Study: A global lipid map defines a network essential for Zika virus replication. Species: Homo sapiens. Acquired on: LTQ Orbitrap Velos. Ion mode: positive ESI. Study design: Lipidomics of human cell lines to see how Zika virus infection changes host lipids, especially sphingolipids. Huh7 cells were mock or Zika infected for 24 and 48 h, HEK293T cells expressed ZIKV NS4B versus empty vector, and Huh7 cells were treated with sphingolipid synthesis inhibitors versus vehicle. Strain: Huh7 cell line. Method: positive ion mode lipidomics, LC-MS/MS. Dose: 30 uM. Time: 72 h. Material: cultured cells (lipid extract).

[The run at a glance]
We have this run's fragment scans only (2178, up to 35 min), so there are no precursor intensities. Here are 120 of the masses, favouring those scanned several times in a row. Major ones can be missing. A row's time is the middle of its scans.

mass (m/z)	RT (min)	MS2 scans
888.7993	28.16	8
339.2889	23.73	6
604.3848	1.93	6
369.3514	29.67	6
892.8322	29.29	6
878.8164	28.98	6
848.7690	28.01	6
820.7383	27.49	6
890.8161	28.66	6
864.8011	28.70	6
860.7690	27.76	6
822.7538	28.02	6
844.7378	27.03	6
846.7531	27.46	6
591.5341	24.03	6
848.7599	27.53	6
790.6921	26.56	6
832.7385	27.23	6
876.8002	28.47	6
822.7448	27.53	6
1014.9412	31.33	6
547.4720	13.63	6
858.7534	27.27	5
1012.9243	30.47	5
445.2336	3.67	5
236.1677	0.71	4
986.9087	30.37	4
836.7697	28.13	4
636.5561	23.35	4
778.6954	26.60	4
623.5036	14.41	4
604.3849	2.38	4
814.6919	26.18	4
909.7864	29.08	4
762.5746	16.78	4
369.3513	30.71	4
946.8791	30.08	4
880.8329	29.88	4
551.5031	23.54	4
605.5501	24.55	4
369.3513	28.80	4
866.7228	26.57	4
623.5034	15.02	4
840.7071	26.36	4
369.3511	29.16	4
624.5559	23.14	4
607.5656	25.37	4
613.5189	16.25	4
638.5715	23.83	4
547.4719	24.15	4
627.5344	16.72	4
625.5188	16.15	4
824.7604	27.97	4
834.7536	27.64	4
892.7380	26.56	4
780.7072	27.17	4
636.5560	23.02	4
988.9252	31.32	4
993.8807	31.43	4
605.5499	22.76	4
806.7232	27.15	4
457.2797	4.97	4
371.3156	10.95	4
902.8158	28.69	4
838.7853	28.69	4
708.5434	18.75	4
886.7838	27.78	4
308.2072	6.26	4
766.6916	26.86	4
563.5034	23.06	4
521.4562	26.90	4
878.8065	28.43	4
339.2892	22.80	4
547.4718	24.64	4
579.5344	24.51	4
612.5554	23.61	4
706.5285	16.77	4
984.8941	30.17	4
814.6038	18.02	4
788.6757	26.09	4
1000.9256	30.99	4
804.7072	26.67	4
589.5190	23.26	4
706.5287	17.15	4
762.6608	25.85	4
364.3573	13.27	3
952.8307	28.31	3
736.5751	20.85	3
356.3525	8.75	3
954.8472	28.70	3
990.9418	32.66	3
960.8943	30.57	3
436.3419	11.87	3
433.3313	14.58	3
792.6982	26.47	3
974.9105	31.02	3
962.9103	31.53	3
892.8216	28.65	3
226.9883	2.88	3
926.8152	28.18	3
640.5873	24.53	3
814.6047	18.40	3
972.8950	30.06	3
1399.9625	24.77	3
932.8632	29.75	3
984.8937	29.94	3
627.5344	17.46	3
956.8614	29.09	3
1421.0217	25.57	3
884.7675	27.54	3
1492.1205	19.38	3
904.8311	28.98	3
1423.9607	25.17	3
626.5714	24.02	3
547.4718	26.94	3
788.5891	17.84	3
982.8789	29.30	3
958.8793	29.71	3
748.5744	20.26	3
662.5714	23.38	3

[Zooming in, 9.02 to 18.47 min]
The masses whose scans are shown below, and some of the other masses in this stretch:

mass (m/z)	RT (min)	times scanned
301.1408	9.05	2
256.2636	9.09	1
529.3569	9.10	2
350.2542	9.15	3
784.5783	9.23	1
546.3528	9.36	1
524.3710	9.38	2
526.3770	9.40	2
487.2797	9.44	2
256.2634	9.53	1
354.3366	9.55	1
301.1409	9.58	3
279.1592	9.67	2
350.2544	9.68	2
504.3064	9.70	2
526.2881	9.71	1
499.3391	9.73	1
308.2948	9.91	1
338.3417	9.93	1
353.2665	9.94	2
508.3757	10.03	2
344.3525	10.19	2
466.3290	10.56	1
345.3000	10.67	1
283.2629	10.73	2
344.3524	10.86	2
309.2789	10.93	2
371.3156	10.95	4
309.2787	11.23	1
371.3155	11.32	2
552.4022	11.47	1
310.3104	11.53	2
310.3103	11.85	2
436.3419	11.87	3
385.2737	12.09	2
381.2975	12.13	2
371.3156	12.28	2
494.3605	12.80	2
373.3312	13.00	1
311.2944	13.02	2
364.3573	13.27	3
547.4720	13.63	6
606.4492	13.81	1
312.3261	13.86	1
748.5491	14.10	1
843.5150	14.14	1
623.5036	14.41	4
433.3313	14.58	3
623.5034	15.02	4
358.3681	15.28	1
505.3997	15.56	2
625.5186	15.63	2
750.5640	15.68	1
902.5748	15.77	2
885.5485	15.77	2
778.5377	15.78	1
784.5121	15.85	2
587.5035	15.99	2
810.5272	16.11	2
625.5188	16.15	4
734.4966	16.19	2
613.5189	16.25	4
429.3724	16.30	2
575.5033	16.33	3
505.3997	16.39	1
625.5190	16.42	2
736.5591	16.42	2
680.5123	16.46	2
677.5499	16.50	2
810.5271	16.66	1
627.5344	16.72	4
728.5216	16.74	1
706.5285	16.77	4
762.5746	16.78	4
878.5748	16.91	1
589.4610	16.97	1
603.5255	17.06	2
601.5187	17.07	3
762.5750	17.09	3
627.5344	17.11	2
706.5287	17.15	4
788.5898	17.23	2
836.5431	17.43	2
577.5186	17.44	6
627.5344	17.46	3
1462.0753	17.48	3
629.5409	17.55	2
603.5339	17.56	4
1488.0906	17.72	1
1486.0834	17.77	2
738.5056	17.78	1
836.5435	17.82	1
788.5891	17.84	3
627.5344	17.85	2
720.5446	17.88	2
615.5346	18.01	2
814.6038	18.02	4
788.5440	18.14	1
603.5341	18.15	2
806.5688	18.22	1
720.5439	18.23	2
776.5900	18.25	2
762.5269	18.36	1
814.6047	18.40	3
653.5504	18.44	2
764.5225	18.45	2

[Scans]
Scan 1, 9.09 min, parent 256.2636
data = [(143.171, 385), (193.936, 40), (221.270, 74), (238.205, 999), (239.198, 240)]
Composition C16H34NO+; not identified further. A better scan would help confirm this. Much of the strong signal is not assigned to this ion.

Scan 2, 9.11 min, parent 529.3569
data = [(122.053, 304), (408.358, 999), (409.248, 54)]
Ion C30H49N4O2S+, likely [M]+ of C30H49N4O2S; structure open. (p = 0.82). Likely class: Diazines. A better scan would help confirm this.
Chance of each structure for C30H49N4O2S [M]+:
  CCCCCCCCC=CCCCCCCCC(=O)OCCc1sc[n+](Cc2cnc(C)nc2N)c1C (in silico): 0.11
  not listed: 0.89
Assigned peaks:
  408.358 C24H46N3O2+

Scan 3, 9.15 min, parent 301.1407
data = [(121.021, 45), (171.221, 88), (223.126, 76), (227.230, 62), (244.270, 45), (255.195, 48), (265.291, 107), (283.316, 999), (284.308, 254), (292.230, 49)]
Composition C16H22NaO4+; not identified further. A better scan would help confirm this. Much of the strong signal is not assigned to this ion.

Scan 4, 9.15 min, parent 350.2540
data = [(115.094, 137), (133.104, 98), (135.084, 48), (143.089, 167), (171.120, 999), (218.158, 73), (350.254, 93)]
Candidate ion formulas, none certain: C18H40NOS2+, score 0.18. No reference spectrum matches.

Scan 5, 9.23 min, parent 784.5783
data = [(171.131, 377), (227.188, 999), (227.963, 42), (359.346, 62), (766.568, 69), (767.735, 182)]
Composition C40H82NO13+; not identified further. A better scan would help confirm this. (p = 0.96).
Assigned peaks:
  766.568 C40H80NO12+

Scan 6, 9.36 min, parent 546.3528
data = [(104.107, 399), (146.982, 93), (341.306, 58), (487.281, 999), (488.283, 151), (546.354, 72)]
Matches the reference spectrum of LPC 18:0: C26H54NO7P, ion [M+Na]+. Compound class: lysophosphatidylcholine.
Assigned peaks:
  104.107 C5H14NO+
  146.982 C2H5NaO4P+
  341.306 C21H41O3+
  487.281 C23H45NaO7P+
  546.354 C26H54NNaO7P+ (precursor)

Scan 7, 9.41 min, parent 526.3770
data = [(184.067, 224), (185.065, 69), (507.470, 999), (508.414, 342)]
Composition C26H55NO7P+; not identified further. The selected precursor is its M+2 isotope peak.

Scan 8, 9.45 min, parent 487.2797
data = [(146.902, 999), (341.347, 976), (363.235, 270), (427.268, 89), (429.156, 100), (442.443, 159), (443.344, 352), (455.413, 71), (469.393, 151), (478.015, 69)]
Best ion formula, uncertain: C23H45NaO7P+. A better scan would help confirm this. Much of the strong signal is not assigned to this ion.

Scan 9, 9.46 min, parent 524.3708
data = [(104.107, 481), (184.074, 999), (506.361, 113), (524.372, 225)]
Comes out with scan 6, and the two masses fit one molecule, C26H54NO7P, as [M+Na]+ there and [M+H]+ here. Fragments are those of a lysophosphatidylcholine. Mass fits LPC 18:0, C26H54NO7P, as [M+H]+.
Assigned peaks:
  104.107 C5H14NO+
  184.074 C5H15NO4P+
  506.361 C26H53NO6P+
  524.372 C26H55NO7P+ (precursor)

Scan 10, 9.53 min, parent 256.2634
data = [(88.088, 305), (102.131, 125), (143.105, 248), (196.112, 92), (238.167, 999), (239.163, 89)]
Best ion formula, uncertain: C16H34NO+. A better scan would help confirm this. Much of the strong signal is not assigned to this ion.

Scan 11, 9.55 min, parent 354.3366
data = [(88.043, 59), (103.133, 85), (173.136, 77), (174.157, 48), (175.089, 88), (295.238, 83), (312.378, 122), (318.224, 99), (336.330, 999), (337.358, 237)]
Best ion formula, uncertain: C22H44NO2+.

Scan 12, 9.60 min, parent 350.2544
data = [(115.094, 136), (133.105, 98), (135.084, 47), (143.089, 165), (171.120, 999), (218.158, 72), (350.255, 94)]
Candidate ion formulas, none certain: C18H40NOS2+, score 0.21. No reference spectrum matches.

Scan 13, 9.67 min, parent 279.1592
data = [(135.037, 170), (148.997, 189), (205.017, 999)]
Composition C16H23O4+; not identified further. A better scan would help confirm this. Much of the strong signal is not assigned to this ion.

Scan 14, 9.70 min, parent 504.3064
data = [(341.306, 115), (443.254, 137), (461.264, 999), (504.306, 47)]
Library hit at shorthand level: LPE 18:0 | C23H48NO7P | [M+Na]+. Compound class: lysophosphatidylethanolamine.
Assigned peaks:
  341.306 C21H41O3+
  443.254 C21H41NaO6P+
  461.264 C21H43NaO7P+
  504.306 C23H48NNaO7P+ (precursor)

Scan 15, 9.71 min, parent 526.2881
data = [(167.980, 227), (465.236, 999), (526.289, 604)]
Comes out with scan 14, and the two masses fit one molecule, C23H48NO7P, as [M+Na]+ there and [M+2Na-H]+ here. Without that clue: Candidate ion formulas, none certain: C27H41N3NaO6+, score 0.11. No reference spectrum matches.

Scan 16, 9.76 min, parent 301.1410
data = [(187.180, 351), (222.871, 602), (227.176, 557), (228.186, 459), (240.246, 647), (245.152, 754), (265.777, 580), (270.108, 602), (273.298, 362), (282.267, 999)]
Composition C16H22NaO4+; not identified further. This ion alone may not settle the call.

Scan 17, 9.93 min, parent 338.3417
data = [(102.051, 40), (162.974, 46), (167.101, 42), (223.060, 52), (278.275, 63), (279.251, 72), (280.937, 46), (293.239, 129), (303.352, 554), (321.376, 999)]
Composition C22H44NO+; not identified further. A better scan would help confirm this. Much of the strong signal is not assigned to this ion.

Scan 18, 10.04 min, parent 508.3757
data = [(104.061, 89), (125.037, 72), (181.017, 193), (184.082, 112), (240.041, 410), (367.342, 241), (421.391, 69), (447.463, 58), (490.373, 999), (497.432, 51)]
Best ion formula, uncertain: C26H55NO6P+.

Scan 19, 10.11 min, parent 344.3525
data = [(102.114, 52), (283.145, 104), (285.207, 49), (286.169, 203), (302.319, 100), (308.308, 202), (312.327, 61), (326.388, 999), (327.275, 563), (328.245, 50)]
Best ion formula, uncertain: C21H46NO2+. Much of the strong signal is not assigned to this ion.

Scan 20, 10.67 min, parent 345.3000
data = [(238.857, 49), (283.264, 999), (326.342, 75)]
Composition C20H41O4+; not identified further. (p = 0.97). Likely class: Fatty Acyls.
Chance of each structure for C20H40O4 [M+H]+:
  2-(2-hydroxyethoxy)ethyl hexadecanoate, CCCCCCCCCCCCCCCC(=O)OCCOCCO: 0.33
  14-(1-hydroxyethoxy)-3,3,14-trimethylpentadecanoic acid, CC(O)OC(C)(C)CCCCCCCCCCC(C)(C)CC(=O)O: 0.04
  not listed: 0.63
Assigned peaks:
  283.264 C18H35O2+

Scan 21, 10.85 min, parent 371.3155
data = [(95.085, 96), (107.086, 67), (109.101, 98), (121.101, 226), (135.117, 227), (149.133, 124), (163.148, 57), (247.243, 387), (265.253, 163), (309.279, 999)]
Ion C22H43O4+, likely [M+H]+ of C22H42O4; structure open. (p = 1.00). Likely class: Fatty Acyls.
Chance of each structure for C22H42O4 [M+H]+:
  2-(2-hydroxyethoxy)ethyl (Z)-octadec-9-enoate, CCCCCCCCC=CCCCCCCCC(=O)OCCOCCO: 0.48
  not listed: 0.52
Assigned peaks:
  95.085 C7H11+
  107.086 C8H11+
  109.101 C8H13+
  121.101 C9H13+
  135.117 C10H15+
  149.133 C11H17+
  163.148 C12H19+
  265.253 C18H33O+
  309.279 C20H37O2+

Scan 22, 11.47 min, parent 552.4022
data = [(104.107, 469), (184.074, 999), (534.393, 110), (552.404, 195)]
[M+H]+ of LPC 20:0, C28H58NO7P (rule-based lipid annotation).
Assigned peaks:
  104.107 C5H14NO+
  184.074 C5H15NO4P+
  534.393 C28H57NO6P+
  552.404 C28H59NO7P+ (precursor)

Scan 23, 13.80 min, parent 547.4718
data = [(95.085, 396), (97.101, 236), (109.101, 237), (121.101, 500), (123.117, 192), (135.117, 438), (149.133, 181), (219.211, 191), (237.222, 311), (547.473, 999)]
Ion C35H63O4+, likely [M+H-H2O]+ of C35H64O5; structure open. (p = 0.92). Likely class: Glycerolipids.
Assigned peaks:
  95.085 C7H11+
  97.101 C7H13+
  109.101 C8H13+
  121.101 C9H13+
  123.117 C9H15+
  135.117 C10H15+
  149.133 C11H17+
  219.211 C16H27+
  237.222 C16H29O+
  547.473 C35H63O4+ (precursor)

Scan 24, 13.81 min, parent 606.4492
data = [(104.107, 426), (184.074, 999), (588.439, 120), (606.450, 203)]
[M+H]+ of LPC 24:1, C32H64NO7P (rule-based lipid annotation).
Assigned peaks:
  104.107 C5H14NO+
  184.074 C5H15NO4P+
  588.439 C32H63NO6P+
  606.450 C32H65NO7P+ (precursor)

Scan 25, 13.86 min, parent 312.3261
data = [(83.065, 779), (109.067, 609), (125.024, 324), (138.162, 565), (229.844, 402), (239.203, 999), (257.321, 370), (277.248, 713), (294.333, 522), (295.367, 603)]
Best ion formula, uncertain: C20H42NO+. Much of the strong signal is not assigned to this ion.

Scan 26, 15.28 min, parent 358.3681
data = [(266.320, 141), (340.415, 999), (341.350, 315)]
Composition C22H48NO2+; not identified further.

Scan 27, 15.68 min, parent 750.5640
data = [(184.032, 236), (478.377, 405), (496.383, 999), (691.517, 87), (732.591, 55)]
Candidate ion formulas, none certain: C40H81NO9P+, score 0.73. If right, neutral C40H80NO9P, [M+H]+. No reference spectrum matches.

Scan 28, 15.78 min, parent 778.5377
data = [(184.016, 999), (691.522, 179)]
A weak lead: PC 36:6, C44H76NO8P, [M+H]+. (p = 0.53).
Assigned peaks:
  184.016 C7H7NO3P+

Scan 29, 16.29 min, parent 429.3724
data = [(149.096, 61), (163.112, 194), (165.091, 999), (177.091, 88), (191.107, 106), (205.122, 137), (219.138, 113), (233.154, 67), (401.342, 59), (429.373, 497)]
Composition C29H49O2+; not identified further. (p = 0.99). Likely class: Prenol lipids.
Assigned peaks:
  149.096 C10H13O+
  163.112 C11H15O+
  165.091 C10H13O2+
  177.091 C11H13O2+
  191.107 C12H15O2+
  205.122 C13H17O2+
  219.138 C14H19O2+
  233.154 C15H21O2+
  401.342 C27H45O2+
  429.373 C29H49O2+ (precursor)

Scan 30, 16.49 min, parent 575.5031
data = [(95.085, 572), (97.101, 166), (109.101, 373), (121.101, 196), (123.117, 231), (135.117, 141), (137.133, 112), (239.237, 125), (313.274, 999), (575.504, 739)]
Composition C37H67O4+; not identified further. (p = 0.99). Likely class: Glycerolipids.
Assigned peaks:
  95.085 C7H11+
  97.101 C7H13+
  109.101 C8H13+
  121.101 C9H13+
  123.117 C9H15+
  135.117 C10H15+
  137.133 C10H17+
  239.237 C16H31O+
  313.274 C19H37O3+
  575.504 C37H67O4+ (precursor)

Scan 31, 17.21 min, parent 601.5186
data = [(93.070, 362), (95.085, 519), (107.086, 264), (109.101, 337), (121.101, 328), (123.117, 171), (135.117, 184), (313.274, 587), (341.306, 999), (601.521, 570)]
Best ion formula, uncertain: C39H69O4+.
Assigned peaks:
  93.070 C7H9+
  95.085 C7H11+
  107.086 C8H11+
  109.101 C8H13+
  121.101 C9H13+
  123.117 C9H15+
  135.117 C10H15+
  313.274 C19H37O3+
  341.306 C21H41O3+
  601.521 C39H69O4+ (precursor)

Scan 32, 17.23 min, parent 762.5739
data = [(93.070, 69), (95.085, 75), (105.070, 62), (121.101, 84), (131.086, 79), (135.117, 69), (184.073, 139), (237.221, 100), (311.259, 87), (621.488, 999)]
Fragments with one fitting formula: 135.117 C10H15+, 131.086 C10H11+, 121.101 C9H13+, 105.070 C8H9+, 95.085 C7H11+, 93.070 C7H9+. No confident formula. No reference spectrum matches.

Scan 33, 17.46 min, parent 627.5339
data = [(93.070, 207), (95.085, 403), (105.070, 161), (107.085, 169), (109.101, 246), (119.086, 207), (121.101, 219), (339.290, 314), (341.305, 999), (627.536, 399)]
Best ion formula, uncertain: C41H71O4+. (p = 0.80). Likely class: Glycerolipids.
Assigned peaks:
  93.070 C7H9+
  95.085 C7H11+
  105.070 C8H9+
  107.085 C8H11+
  109.101 C8H13+
  119.086 C9H11+
  121.101 C9H13+
  339.290 C21H39O3+
  341.305 C21H41O3+
  627.536 C41H71O4+ (precursor)

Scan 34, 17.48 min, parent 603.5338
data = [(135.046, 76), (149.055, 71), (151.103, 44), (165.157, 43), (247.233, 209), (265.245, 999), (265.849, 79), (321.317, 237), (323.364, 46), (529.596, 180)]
Composition C39H71O4+; not identified further. A better scan would help confirm this. Much of the strong signal is not assigned to this ion.

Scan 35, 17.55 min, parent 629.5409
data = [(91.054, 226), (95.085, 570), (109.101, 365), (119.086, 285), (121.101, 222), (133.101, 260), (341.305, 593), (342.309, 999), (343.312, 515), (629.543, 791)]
Best ion formula, uncertain: C41H71O4+. The selected precursor is its M+2 isotope peak. (p = 0.80)

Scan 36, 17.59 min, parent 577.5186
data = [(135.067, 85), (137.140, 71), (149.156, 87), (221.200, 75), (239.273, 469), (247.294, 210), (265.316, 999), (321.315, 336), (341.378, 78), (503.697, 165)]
Best ion formula, uncertain: C37H69O4+.

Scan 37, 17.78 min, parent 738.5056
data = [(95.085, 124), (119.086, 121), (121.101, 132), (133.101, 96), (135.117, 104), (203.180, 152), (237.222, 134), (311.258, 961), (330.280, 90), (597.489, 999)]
phosphatidylethanolamine; PE 36:5; C41H72NO8P; [M+H]+. Only the total of carbons and double bonds is known.
Assigned peaks:
  95.085 C7H11+
  119.086 C9H11+
  121.101 C9H13+
  133.101 C10H13+
  135.117 C10H15+
  203.180 C15H23+
  237.222 C16H29O+
  311.258 C19H35O3+
  330.280 C22H36NO+
  597.489 C39H65O4+

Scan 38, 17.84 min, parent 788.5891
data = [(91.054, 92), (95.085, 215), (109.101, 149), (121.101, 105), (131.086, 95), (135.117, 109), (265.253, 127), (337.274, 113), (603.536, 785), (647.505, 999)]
Fragments with one fitting formula: 135.117 C10H15+, 131.086 C10H11+, 121.101 C9H13+, 109.101 C8H13+, 95.085 C7H11+, 91.054 C7H7+. No confident formula. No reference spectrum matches.

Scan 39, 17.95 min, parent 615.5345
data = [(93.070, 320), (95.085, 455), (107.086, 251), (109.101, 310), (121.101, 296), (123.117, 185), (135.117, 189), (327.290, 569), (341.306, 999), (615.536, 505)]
Best ion formula, uncertain: C40H71O4+. (p = 0.87). Likely class: Glycerolipids.
Assigned peaks:
  93.070 C7H9+
  95.085 C7H11+
  107.086 C8H11+
  109.101 C8H13+
  121.101 C9H13+
  123.117 C9H15+
  135.117 C10H15+
  327.290 C20H39O3+
  341.306 C21H41O3+
  615.536 C40H71O4+ (precursor)

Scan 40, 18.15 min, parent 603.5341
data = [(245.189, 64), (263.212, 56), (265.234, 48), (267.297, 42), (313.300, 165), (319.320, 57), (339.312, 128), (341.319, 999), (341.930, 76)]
Ion C39H71O4+, likely [M+H-H2O]+ of C39H72O5; structure open. (p = 0.85). Likely class: Glycerolipids. A better scan would help confirm this.
Assigned peaks:
  341.319 C25H41+

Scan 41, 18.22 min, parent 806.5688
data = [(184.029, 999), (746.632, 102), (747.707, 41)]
Best ion formula, uncertain: C46H81NO8P+. A better scan would help confirm this. (p = 0.73).
Assigned peaks:
  184.029 C8H9O3P+•

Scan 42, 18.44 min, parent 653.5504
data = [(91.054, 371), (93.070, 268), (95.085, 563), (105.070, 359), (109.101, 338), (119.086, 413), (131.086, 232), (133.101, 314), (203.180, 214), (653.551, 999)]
Composition C43H73O4+; not identified further. (p = 0.98). Likely class: Glycerolipids.
Assigned peaks:
  91.054 C7H7+
  93.070 C7H9+
  95.085 C7H11+
  105.070 C8H9+
  109.101 C8H13+
  119.086 C9H11+
  131.086 C10H11+
  133.101 C10H13+
  203.180 C15H23+
  653.551 C43H73O4+ (precursor)

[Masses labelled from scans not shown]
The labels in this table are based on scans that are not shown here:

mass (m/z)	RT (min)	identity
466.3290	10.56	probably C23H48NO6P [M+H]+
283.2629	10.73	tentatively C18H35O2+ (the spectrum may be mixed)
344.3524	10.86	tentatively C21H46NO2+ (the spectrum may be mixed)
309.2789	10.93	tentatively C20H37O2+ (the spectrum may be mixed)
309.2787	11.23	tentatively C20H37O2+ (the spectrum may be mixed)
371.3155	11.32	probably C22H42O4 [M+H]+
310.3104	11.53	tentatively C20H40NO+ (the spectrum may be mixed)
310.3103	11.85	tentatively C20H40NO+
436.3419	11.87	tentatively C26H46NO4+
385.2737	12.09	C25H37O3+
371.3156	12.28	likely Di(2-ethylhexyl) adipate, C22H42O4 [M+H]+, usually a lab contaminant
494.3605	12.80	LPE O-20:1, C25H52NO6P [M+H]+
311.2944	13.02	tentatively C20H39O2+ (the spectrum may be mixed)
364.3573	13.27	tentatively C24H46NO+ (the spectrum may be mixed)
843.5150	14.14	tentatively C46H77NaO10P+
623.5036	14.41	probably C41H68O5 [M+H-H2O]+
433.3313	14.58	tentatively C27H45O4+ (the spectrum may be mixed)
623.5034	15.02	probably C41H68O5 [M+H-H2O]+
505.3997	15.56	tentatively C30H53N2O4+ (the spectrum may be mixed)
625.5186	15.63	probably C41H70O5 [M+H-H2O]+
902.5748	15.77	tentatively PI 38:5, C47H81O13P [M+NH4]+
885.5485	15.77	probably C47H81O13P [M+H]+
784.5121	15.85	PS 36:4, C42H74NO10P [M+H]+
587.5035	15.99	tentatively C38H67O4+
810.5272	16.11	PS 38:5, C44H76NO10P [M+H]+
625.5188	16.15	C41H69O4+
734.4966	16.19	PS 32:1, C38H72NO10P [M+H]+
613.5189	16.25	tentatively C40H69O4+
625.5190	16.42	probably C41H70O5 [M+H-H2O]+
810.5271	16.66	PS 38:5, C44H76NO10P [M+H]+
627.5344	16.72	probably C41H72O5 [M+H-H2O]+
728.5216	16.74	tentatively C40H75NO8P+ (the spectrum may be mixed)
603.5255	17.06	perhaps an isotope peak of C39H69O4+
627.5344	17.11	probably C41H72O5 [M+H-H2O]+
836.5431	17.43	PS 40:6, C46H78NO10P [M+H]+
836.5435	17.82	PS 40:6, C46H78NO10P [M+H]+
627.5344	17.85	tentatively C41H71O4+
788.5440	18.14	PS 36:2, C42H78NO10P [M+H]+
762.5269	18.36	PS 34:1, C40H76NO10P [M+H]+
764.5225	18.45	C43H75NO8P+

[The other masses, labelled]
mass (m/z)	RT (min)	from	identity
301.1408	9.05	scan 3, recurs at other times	probably C16H22NaO4+ (the spectrum may be mixed) (perhaps background, or a peak's tail)
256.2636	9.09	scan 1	probably C16H34NO+ (the spectrum may be mixed)
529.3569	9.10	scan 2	probably C30H49N4O2S [M]+
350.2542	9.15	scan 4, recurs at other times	no label (perhaps background, or a peak's tail)
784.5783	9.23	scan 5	probably C40H82NO13+
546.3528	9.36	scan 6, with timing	probably [M+Na]+ of the molecule that gives 524.3710 (LPC 18:0)
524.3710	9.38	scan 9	LPC 18:0, C26H54NO7P [M+H]+
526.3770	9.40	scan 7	perhaps an isotope peak of C26H55NO7P+
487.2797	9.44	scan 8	tentatively C23H45NaO7P+ (the spectrum may be mixed)
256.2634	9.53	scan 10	tentatively C16H34NO+ (the spectrum may be mixed)
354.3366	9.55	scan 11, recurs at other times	tentatively C22H44NO2+ (perhaps background, or a peak's tail)
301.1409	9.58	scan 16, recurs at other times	probably C16H22NaO4+ (perhaps background, or a peak's tail)
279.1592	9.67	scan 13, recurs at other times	probably C16H23O4+ (the spectrum may be mixed) (perhaps background, or a peak's tail)
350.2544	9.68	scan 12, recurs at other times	no label (perhaps background, or a peak's tail)
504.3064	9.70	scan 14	putatively LPE 18:0, C23H48NO7P [M+Na]+
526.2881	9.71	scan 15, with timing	probably [M+2Na-H]+ of the molecule that gives 504.3064 (putatively LPE 18:0)
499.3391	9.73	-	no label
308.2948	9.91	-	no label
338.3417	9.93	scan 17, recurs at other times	probably C22H44NO+ (the spectrum may be mixed) (perhaps background, or a peak's tail)
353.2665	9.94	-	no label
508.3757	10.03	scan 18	tentatively C26H55NO6P+
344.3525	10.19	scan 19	tentatively C21H46NO2+ (the spectrum may be mixed)
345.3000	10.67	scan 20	C20H41O4+
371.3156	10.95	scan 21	probably C22H42O4 [M+H]+
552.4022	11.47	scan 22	LPC 20:0, C28H58NO7P [M+H]+
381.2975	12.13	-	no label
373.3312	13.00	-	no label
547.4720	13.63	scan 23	probably C35H64O5 [M+H-H2O]+
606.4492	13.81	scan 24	LPC 24:1, C32H64NO7P [M+H]+
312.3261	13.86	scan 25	tentatively C20H42NO+ (the spectrum may be mixed)
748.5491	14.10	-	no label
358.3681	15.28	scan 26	probably C22H48NO2+
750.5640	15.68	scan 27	no label
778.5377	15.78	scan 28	tentatively PC 36:6, C44H76NO8P [M+H]+
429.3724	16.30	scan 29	C29H49O2+
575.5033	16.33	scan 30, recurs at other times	C37H67O4+ (perhaps background, or a peak's tail)
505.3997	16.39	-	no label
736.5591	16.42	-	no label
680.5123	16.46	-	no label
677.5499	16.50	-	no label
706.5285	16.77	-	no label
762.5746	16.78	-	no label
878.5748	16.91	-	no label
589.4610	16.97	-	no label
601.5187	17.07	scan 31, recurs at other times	tentatively C39H69O4+ (perhaps background, or a peak's tail)
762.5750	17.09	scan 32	no label
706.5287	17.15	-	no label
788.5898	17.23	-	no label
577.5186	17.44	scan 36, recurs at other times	tentatively C37H69O4+ (perhaps background, or a peak's tail)
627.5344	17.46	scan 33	tentatively C41H71O4+
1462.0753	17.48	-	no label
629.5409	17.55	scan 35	perhaps an isotope peak of C41H71O4+
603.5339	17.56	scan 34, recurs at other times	probably C39H71O4+ (the spectrum may be mixed) (perhaps background, or a peak's tail)
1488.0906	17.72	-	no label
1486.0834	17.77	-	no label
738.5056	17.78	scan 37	PE 36:5, C41H72NO8P [M+H]+
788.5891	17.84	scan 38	no label
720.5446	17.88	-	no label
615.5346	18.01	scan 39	tentatively C40H71O4+
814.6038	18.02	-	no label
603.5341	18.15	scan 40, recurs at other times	probably C39H72O5 [M+H-H2O]+ (perhaps background, or a peak's tail)
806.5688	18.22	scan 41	tentatively C46H81NO8P+
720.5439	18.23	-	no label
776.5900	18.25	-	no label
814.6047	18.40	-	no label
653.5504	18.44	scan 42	C43H73O4+

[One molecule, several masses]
- At 9.38 min, 2 masses probably come from one molecule, LPC 18:0 (C26H54NO7P): 524.3710 [M+H]+ and 546.3528 [M+Na]+.
- At 9.70 min, 2 masses probably come from one molecule, putatively LPE 18:0 (C23H48NO7P): 504.3064 [M+Na]+ and 526.2881 [M+2Na-H]+.